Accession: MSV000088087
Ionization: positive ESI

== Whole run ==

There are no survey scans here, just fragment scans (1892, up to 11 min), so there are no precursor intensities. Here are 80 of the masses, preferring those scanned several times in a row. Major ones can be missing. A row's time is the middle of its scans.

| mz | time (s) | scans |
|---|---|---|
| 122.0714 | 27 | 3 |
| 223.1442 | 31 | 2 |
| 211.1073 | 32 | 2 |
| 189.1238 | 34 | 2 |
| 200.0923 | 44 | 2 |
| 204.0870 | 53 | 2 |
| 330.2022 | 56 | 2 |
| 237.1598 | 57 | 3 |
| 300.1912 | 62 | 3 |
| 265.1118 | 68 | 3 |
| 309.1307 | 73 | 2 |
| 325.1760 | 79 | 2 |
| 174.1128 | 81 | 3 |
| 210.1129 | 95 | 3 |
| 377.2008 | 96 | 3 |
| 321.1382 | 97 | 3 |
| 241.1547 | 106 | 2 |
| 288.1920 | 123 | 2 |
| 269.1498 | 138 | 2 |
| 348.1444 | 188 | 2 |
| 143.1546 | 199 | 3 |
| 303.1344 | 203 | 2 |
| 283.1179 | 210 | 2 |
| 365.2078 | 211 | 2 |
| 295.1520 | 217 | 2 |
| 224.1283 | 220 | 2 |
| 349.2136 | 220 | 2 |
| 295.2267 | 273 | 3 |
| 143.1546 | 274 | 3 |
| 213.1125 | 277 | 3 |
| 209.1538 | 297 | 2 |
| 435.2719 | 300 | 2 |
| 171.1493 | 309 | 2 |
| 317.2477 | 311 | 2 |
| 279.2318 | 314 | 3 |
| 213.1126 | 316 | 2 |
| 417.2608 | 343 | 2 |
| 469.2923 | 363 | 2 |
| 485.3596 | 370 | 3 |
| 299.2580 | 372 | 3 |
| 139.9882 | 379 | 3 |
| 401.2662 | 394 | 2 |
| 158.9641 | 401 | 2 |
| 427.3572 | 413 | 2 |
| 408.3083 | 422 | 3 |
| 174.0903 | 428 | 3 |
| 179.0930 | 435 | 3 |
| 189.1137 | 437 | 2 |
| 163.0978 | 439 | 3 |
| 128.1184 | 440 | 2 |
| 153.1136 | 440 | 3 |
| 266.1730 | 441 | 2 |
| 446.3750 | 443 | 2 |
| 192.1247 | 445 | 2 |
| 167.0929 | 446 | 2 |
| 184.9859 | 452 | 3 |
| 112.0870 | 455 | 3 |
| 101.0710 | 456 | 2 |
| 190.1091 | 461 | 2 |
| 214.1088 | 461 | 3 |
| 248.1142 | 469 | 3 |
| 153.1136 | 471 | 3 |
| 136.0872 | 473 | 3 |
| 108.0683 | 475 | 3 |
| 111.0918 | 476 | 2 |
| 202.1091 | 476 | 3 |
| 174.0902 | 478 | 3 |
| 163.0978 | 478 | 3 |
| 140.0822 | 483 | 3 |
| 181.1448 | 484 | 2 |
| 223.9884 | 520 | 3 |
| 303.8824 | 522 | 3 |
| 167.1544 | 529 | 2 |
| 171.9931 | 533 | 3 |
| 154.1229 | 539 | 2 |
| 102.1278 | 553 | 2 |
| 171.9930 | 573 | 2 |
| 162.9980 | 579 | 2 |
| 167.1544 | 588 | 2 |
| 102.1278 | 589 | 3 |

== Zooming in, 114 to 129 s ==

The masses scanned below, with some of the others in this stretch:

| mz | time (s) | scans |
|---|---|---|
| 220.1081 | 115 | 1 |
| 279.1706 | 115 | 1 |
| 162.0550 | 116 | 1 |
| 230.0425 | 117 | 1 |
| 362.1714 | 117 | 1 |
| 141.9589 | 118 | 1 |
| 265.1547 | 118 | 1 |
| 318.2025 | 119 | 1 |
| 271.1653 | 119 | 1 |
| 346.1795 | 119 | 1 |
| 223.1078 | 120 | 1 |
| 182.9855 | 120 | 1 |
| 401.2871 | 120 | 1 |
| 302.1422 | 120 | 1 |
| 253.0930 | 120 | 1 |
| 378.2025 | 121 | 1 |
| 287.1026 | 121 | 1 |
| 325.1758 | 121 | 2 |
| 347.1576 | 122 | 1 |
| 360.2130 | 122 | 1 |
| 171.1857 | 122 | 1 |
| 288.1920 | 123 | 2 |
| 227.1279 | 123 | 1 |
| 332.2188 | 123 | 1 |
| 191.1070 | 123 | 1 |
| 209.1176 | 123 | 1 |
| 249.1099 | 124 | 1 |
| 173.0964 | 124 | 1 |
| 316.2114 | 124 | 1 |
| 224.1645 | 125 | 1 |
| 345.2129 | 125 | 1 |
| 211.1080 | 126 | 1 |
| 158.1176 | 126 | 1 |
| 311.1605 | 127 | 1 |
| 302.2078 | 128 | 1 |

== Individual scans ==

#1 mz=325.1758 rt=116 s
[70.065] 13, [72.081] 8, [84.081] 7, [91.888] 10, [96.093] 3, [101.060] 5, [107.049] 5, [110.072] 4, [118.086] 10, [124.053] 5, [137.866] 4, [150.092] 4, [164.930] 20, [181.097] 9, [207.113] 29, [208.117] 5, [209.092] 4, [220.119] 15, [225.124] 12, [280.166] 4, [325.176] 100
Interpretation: Best ion formula, uncertain: C16H25N2O5+. A better scan would help confirm this. Estimated probability 0.82.
Peak formulas, by exact mass: 325.176: C16H25N2O5+ precursor; 225.124: C11H17N2O3+; 209.092: C10H13N2O3+; 207.113: C11H15N2O2+; 181.097: C9H13N2O2+; 150.092: C9H12NO+; 124.053: C7H8O2+•; 118.086: C5H12NO2+; 107.049: C7H7O+; 101.060: C5H9O2+; 84.081: C5H10N+; 72.081: C4H10N+; 70.065: C4H8N+

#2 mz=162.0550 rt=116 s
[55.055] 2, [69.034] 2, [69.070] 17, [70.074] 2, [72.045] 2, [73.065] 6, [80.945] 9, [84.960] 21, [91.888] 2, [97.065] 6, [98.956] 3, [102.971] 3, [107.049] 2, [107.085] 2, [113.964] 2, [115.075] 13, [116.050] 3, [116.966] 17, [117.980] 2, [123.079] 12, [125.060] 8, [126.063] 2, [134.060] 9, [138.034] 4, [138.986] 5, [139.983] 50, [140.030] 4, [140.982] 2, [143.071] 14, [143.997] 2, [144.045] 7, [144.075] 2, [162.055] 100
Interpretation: Best ion formula, uncertain: C9H8NO2+. Some main peaks are unassigned, so the spectrum may be mixed.

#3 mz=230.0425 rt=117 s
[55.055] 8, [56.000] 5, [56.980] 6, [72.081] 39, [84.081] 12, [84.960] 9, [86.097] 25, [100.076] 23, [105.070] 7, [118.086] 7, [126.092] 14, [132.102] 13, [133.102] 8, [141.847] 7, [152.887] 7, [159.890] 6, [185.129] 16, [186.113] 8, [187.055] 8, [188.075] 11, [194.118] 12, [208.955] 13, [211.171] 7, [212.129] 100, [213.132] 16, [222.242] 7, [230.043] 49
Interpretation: Best ion formula, uncertain: C10H9NNaO4+. Another ion of the same compound would help confirm this. Some main peaks are unassigned, so the spectrum may be mixed.

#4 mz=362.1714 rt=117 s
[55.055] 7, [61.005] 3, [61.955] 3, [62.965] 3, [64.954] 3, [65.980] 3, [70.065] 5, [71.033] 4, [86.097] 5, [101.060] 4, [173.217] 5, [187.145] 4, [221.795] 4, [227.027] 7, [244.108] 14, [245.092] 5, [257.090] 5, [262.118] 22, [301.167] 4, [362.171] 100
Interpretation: Ranked ion formulas (unconfirmed): C18H24N3O5+ 0.51. If right, neutral C18H23N3O5, [M+H]+. Under C18H24N3O5+: fragments: 262.118 C13H16N3O3+, 245.092 C13H13N2O3+, 244.108 C13H14N3O2+, 187.145 C9H19N2O2+, 101.060 C5H9O2+, 86.097 C5H12N+, 70.065 C4H8N+, 55.055 C4H7+.

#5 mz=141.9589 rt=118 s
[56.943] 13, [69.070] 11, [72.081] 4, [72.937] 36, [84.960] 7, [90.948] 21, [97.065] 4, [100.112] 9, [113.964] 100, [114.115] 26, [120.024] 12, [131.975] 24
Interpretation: Likely inorganic or metal-containing ion. Estimated probability 0.80.

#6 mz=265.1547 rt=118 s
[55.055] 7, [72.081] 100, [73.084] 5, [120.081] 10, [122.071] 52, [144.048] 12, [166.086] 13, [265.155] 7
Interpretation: Likely Valylphenylalanine, CC(C)C(N)C(=O)NC(Cc1ccccc1)C(=O)O or a close isomer (C14H20N2O3, [M+H]+). Estimated probability 0.80.
Peak formulas, by exact mass: 265.155: C14H21N2O3+ precursor; 166.086: C9H12NO2+ (loss of C5H9NO); 120.081: C8H10N+; 72.081: C4H10N+; 55.055: C4H7+

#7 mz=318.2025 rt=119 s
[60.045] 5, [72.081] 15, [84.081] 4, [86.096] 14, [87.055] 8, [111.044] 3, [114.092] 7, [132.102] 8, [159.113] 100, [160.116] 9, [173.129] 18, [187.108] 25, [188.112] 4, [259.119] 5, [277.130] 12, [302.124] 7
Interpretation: C14H28N3O5+; most likely C14H27N3O5 as [M+H]+. No structure assigned. Estimated probability 0.96. Class: Carboxylic acids and derivatives.
Peak formulas, by exact mass: 187.108: C8H15N2O3+; 173.129: C8H17N2O2+; 159.113: C7H15N2O2+; 132.102: C6H14NO2+; 114.092: C6H12NO+; 87.055: C3H7N2O+; 86.096: C5H12N+; 84.081: C5H10N+; 72.081: C4H10N+; 60.045: C2H6NO+
Ranked candidates for C14H27N3O5 [M+H]+: 20% Ser-Val-Ile, CCC(C)C(NC(=O)C(NC(=O)C(N)CO)C(C)C)C(=O)O; 15% Ser-Val-Leu, CC(C)CC(NC(=O)C(NC(=O)C(N)CO)C(C)C)C(=O)O; 7% Ser-Leu-Val, CC(C)CC(NC(=O)C(N)CO)C(=O)NC(C(=O)O)C(C)C; 58% not listed

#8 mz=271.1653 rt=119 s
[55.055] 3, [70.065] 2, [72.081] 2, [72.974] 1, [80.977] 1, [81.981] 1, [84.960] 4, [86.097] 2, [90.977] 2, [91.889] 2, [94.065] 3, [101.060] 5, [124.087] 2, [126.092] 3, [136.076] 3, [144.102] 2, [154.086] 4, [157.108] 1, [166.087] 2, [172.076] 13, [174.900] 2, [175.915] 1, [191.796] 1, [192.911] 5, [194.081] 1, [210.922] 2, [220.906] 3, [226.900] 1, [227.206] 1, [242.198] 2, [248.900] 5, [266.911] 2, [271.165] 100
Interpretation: Best ion formula, uncertain: C13H23N2O4+. A better scan would help confirm this. Estimated probability 0.78.
Peak formulas, by exact mass: 271.165: C13H23N2O4+ precursor; 194.081: C10H12NO3+; 172.076: C11H10NO+; 166.087: C9H12NO2+; 154.086: C8H12NO2+; 144.102: C7H14NO2+; 136.076: C8H10NO+; 126.092: C7H12NO+; 101.060: C5H9O2+; 94.065: C6H8N+; 86.097: C5H12N+; 72.081: C4H10N+; 70.065: C4H8N+; 55.055: C4H7+

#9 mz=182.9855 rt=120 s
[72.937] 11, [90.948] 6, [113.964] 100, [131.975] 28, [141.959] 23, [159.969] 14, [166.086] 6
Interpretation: Likely inorganic or metal-containing ion. Estimated probability 0.80.

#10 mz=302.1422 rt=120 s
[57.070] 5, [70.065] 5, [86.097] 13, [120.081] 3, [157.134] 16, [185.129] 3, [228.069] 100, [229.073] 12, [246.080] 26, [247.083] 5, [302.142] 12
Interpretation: Tentatively Sulfonterol, CC(C)(C)NCC(O)c1ccc(O)c(CS(C)(=O)=O)c1 or a related isomer (C14H23NO4S, [M+H]+). Estimated probability 0.65.
Peak formulas, by exact mass: 302.142: C14H24NO4S+ precursor; 246.080: C10H16NO4S+ (loss of C4H8); 228.069: C10H14NO3S+ (loss of C4H10O); 86.097: C5H12N+; 70.065: C4H8N+; 57.070: C4H9+
Ranked candidates for C14H23NO4S [M+H]+: 48% Sulfonterol, CC(C)(C)NCC(O)c1ccc(O)c(CS(C)(=O)=O)c1; 6% CC(NC(C)(C)C)C(O)c1ccc(O)c(S(C)(=O)=O)c1 (in silico); 46% not listed

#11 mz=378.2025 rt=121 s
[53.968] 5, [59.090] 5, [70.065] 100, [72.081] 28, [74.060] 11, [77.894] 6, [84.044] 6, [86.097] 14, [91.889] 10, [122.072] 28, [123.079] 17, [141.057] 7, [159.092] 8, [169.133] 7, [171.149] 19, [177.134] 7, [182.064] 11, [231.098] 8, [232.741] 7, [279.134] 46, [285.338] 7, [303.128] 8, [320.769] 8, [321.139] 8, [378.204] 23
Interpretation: Best ion formula, uncertain: C19H28N3O5+. Estimated probability 0.63.
Peak formulas, by exact mass: 378.204: C19H28N3O5+ precursor; 279.134: C14H19N2O4+ (loss of C5H9NO); 231.098: C9H15N2O5+; 171.149: C9H19N2O+; 169.133: C9H17N2O+; 159.092: C10H11N2+; 123.079: C6H9N3+•; 122.072: C6H8N3+; 86.097: C5H12N+; 84.044: C4H6NO+; 74.060: C3H8NO+; 72.081: C4H10N+; 70.065: C4H8N+
Ranked candidates for C19H27N3O5 [M+H]+: 16% Val-Pro-Tyr, CC(C)C(N)C(=O)N1CCCC1C(=O)NC(Cc1ccc(O)cc1)C(=O)O; 7% Pro-Val-Tyr, CC(C)C(NC(=O)C1CCCN1)C(=O)NC(Cc1ccc(O)cc1)C(=O)O; 5% Pro-Tyr-Val, CC(C)C(NC(=O)C(Cc1ccc(O)cc1)NC(=O)C1CCCN1)C(=O)O; 72% not listed

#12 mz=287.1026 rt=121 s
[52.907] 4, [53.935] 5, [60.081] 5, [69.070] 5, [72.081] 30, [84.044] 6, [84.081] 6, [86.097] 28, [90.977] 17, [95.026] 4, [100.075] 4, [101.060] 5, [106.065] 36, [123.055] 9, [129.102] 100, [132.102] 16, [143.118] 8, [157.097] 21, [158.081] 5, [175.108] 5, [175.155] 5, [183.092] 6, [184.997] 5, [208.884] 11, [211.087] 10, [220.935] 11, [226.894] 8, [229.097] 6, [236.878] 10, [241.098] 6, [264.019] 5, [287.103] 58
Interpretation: Best ion formula, uncertain: C15H15N2O4+.

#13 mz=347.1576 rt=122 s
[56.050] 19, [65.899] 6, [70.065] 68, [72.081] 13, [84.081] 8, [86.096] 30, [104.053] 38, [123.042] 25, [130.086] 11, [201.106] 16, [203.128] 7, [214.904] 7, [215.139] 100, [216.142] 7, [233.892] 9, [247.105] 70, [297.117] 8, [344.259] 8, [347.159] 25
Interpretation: Best ion formula, uncertain: C16H24N2NaO5+. Another ion of the same compound would help confirm this. Estimated probability 0.70.
Peak formulas, by exact mass: 347.159: C16H24N2NaO5+ precursor; 247.105: C11H16N2NaO3+; 215.139: C10H19N2O3+; 203.128: C10H19O4+; 130.086: C6H12NO2+; 123.042: C5H8NaO2+; 86.096: C5H12N+; 84.081: C5H10N+; 72.081: C4H10N+; 70.065: C4H8N+; 56.050: C3H6N+

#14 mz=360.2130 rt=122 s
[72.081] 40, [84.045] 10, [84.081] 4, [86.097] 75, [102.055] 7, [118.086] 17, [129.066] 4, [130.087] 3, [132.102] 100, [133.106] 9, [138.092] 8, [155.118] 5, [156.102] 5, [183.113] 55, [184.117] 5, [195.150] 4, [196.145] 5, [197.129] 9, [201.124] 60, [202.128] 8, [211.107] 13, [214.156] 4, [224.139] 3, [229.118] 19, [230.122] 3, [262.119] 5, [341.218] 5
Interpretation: Tentatively Glu-Val-Leu, CC(C)CC(NC(=O)C(NC(=O)C(N)CCC(=O)O)C(C)C)C(=O)O or a related isomer (C16H29N3O6, [M+H]+). Estimated probability 0.52.
Peak formulas, by exact mass: 262.119: C13H16N3O3+; 229.118: C10H17N2O4+; 211.107: C10H15N2O3+; 201.124: C9H17N2O3+; 197.129: C10H17N2O2+; 196.145: C10H18N3O+; 195.150: C11H19N2O+; 183.113: C9H15N2O2+; 156.102: C8H14NO2+; 155.118: C8H15N2O+; 138.092: C8H12NO+; 132.102: C6H14NO2+; 129.066: C5H9N2O2+; 118.086: C5H12NO2+; 102.055: C4H8NO2+; 86.097: C5H12N+; 84.081: C5H10N+; 84.045: C4H6NO+; 72.081: C4H10N+
Ranked candidates for C16H29N3O6 [M+H]+: 36% Glu-Val-Leu, CC(C)CC(NC(=O)C(NC(=O)C(N)CCC(=O)O)C(C)C)C(=O)O; 5% Glu-Val-Ile, CCC(C)C(NC(=O)C(NC(=O)C(N)CCC(=O)O)C(C)C)C(=O)O; 59% not listed

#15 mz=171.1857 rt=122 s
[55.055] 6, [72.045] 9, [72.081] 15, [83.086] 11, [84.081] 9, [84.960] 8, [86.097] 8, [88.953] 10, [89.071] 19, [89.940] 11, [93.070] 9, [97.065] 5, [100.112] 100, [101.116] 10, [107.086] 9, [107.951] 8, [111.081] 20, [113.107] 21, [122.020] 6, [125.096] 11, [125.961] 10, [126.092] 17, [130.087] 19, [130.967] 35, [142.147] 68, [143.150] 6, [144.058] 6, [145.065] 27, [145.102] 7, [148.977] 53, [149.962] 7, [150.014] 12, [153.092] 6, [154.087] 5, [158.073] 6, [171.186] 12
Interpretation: C10H23N2+; most likely C10H22N2 as [M+H]+. No structure assigned.

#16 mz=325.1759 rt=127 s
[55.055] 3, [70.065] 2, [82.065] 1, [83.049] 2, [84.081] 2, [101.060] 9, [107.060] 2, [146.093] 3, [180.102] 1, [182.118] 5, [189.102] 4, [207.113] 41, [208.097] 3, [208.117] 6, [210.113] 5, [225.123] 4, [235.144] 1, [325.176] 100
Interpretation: Best ion formula, uncertain: C16H25N2O5+. A better scan would help confirm this. Estimated probability 0.82.
Peak formulas, by exact mass: 325.176: C16H25N2O5+ precursor; 225.123: C11H17N2O3+; 210.113: C11H16NO3+; 208.097: C11H14NO3+; 207.113: C11H15N2O2+; 189.102: C11H13N2O+; 182.118: C10H16NO2+; 107.060: C6H7N2+; 101.060: C5H9O2+; 84.081: C5H10N+; 83.049: C5H7O+; 70.065: C4H8N+; 55.055: C4H7+

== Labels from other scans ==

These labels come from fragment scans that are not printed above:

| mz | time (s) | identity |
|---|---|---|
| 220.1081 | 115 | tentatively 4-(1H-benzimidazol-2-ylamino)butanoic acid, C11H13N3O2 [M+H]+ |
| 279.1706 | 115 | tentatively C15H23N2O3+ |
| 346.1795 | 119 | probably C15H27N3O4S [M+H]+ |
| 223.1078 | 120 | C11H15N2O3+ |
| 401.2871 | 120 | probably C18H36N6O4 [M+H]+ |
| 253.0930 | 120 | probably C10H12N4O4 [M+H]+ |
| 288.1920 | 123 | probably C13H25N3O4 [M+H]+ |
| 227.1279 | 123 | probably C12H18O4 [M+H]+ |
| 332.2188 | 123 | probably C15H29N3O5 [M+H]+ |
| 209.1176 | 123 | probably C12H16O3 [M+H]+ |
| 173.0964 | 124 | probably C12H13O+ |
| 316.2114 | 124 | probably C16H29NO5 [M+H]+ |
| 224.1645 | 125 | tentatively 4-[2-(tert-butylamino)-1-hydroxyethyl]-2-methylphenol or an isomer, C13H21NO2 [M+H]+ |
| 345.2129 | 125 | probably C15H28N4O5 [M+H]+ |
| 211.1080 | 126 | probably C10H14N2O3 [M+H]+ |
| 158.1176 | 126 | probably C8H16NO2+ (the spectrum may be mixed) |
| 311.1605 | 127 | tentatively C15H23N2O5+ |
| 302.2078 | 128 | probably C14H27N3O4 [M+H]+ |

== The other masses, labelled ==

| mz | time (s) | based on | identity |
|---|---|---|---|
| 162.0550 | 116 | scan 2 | tentatively C9H8NO2+ (the spectrum may be mixed) |
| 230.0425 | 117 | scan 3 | tentatively C10H9NNaO4+ (the spectrum may be mixed) |
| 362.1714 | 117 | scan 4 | not assigned |
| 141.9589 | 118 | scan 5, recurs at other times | probably an inorganic or metal-containing ion (perhaps background, or a peak's tail) |
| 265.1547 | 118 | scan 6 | likely Valylphenylalanine or an isomer, C14H20N2O3 [M+H]+ |
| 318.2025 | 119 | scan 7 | probably C14H27N3O5 [M+H]+ |
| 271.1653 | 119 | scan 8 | tentatively C13H23N2O4+ |
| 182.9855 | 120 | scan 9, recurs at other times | probably an inorganic or metal-containing ion (perhaps background, or a peak's tail) |
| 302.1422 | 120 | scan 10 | tentatively Sulfonterol or an isomer, C14H23NO4S [M+H]+ |
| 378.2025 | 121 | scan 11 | tentatively C19H28N3O5+ |
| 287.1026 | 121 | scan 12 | tentatively C15H15N2O4+ |
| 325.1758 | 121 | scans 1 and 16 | tentatively C16H25N2O5+ |
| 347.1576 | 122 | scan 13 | tentatively C16H24N2NaO5+ |
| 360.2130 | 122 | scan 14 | tentatively Glu-Val-Leu or an isomer, C16H29N3O6 [M+H]+ |
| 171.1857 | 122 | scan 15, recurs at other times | probably C10H22N2 [M+H]+ (perhaps background, or a peak's tail) |
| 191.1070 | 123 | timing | probably [M+H-2H2O]+ of the molecule that gives 227.1279 (C12H18O4) |
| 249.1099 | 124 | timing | probably [M+Na]+ of the molecule that gives 227.1279 (C12H18O4) |

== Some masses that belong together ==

- At 123 s, 3 masses probably come from one molecule, C12H18O4: 227.1279 [M+H]+, 249.1099 [M+Na]+ and 191.1070 [M+H-2H2O]+.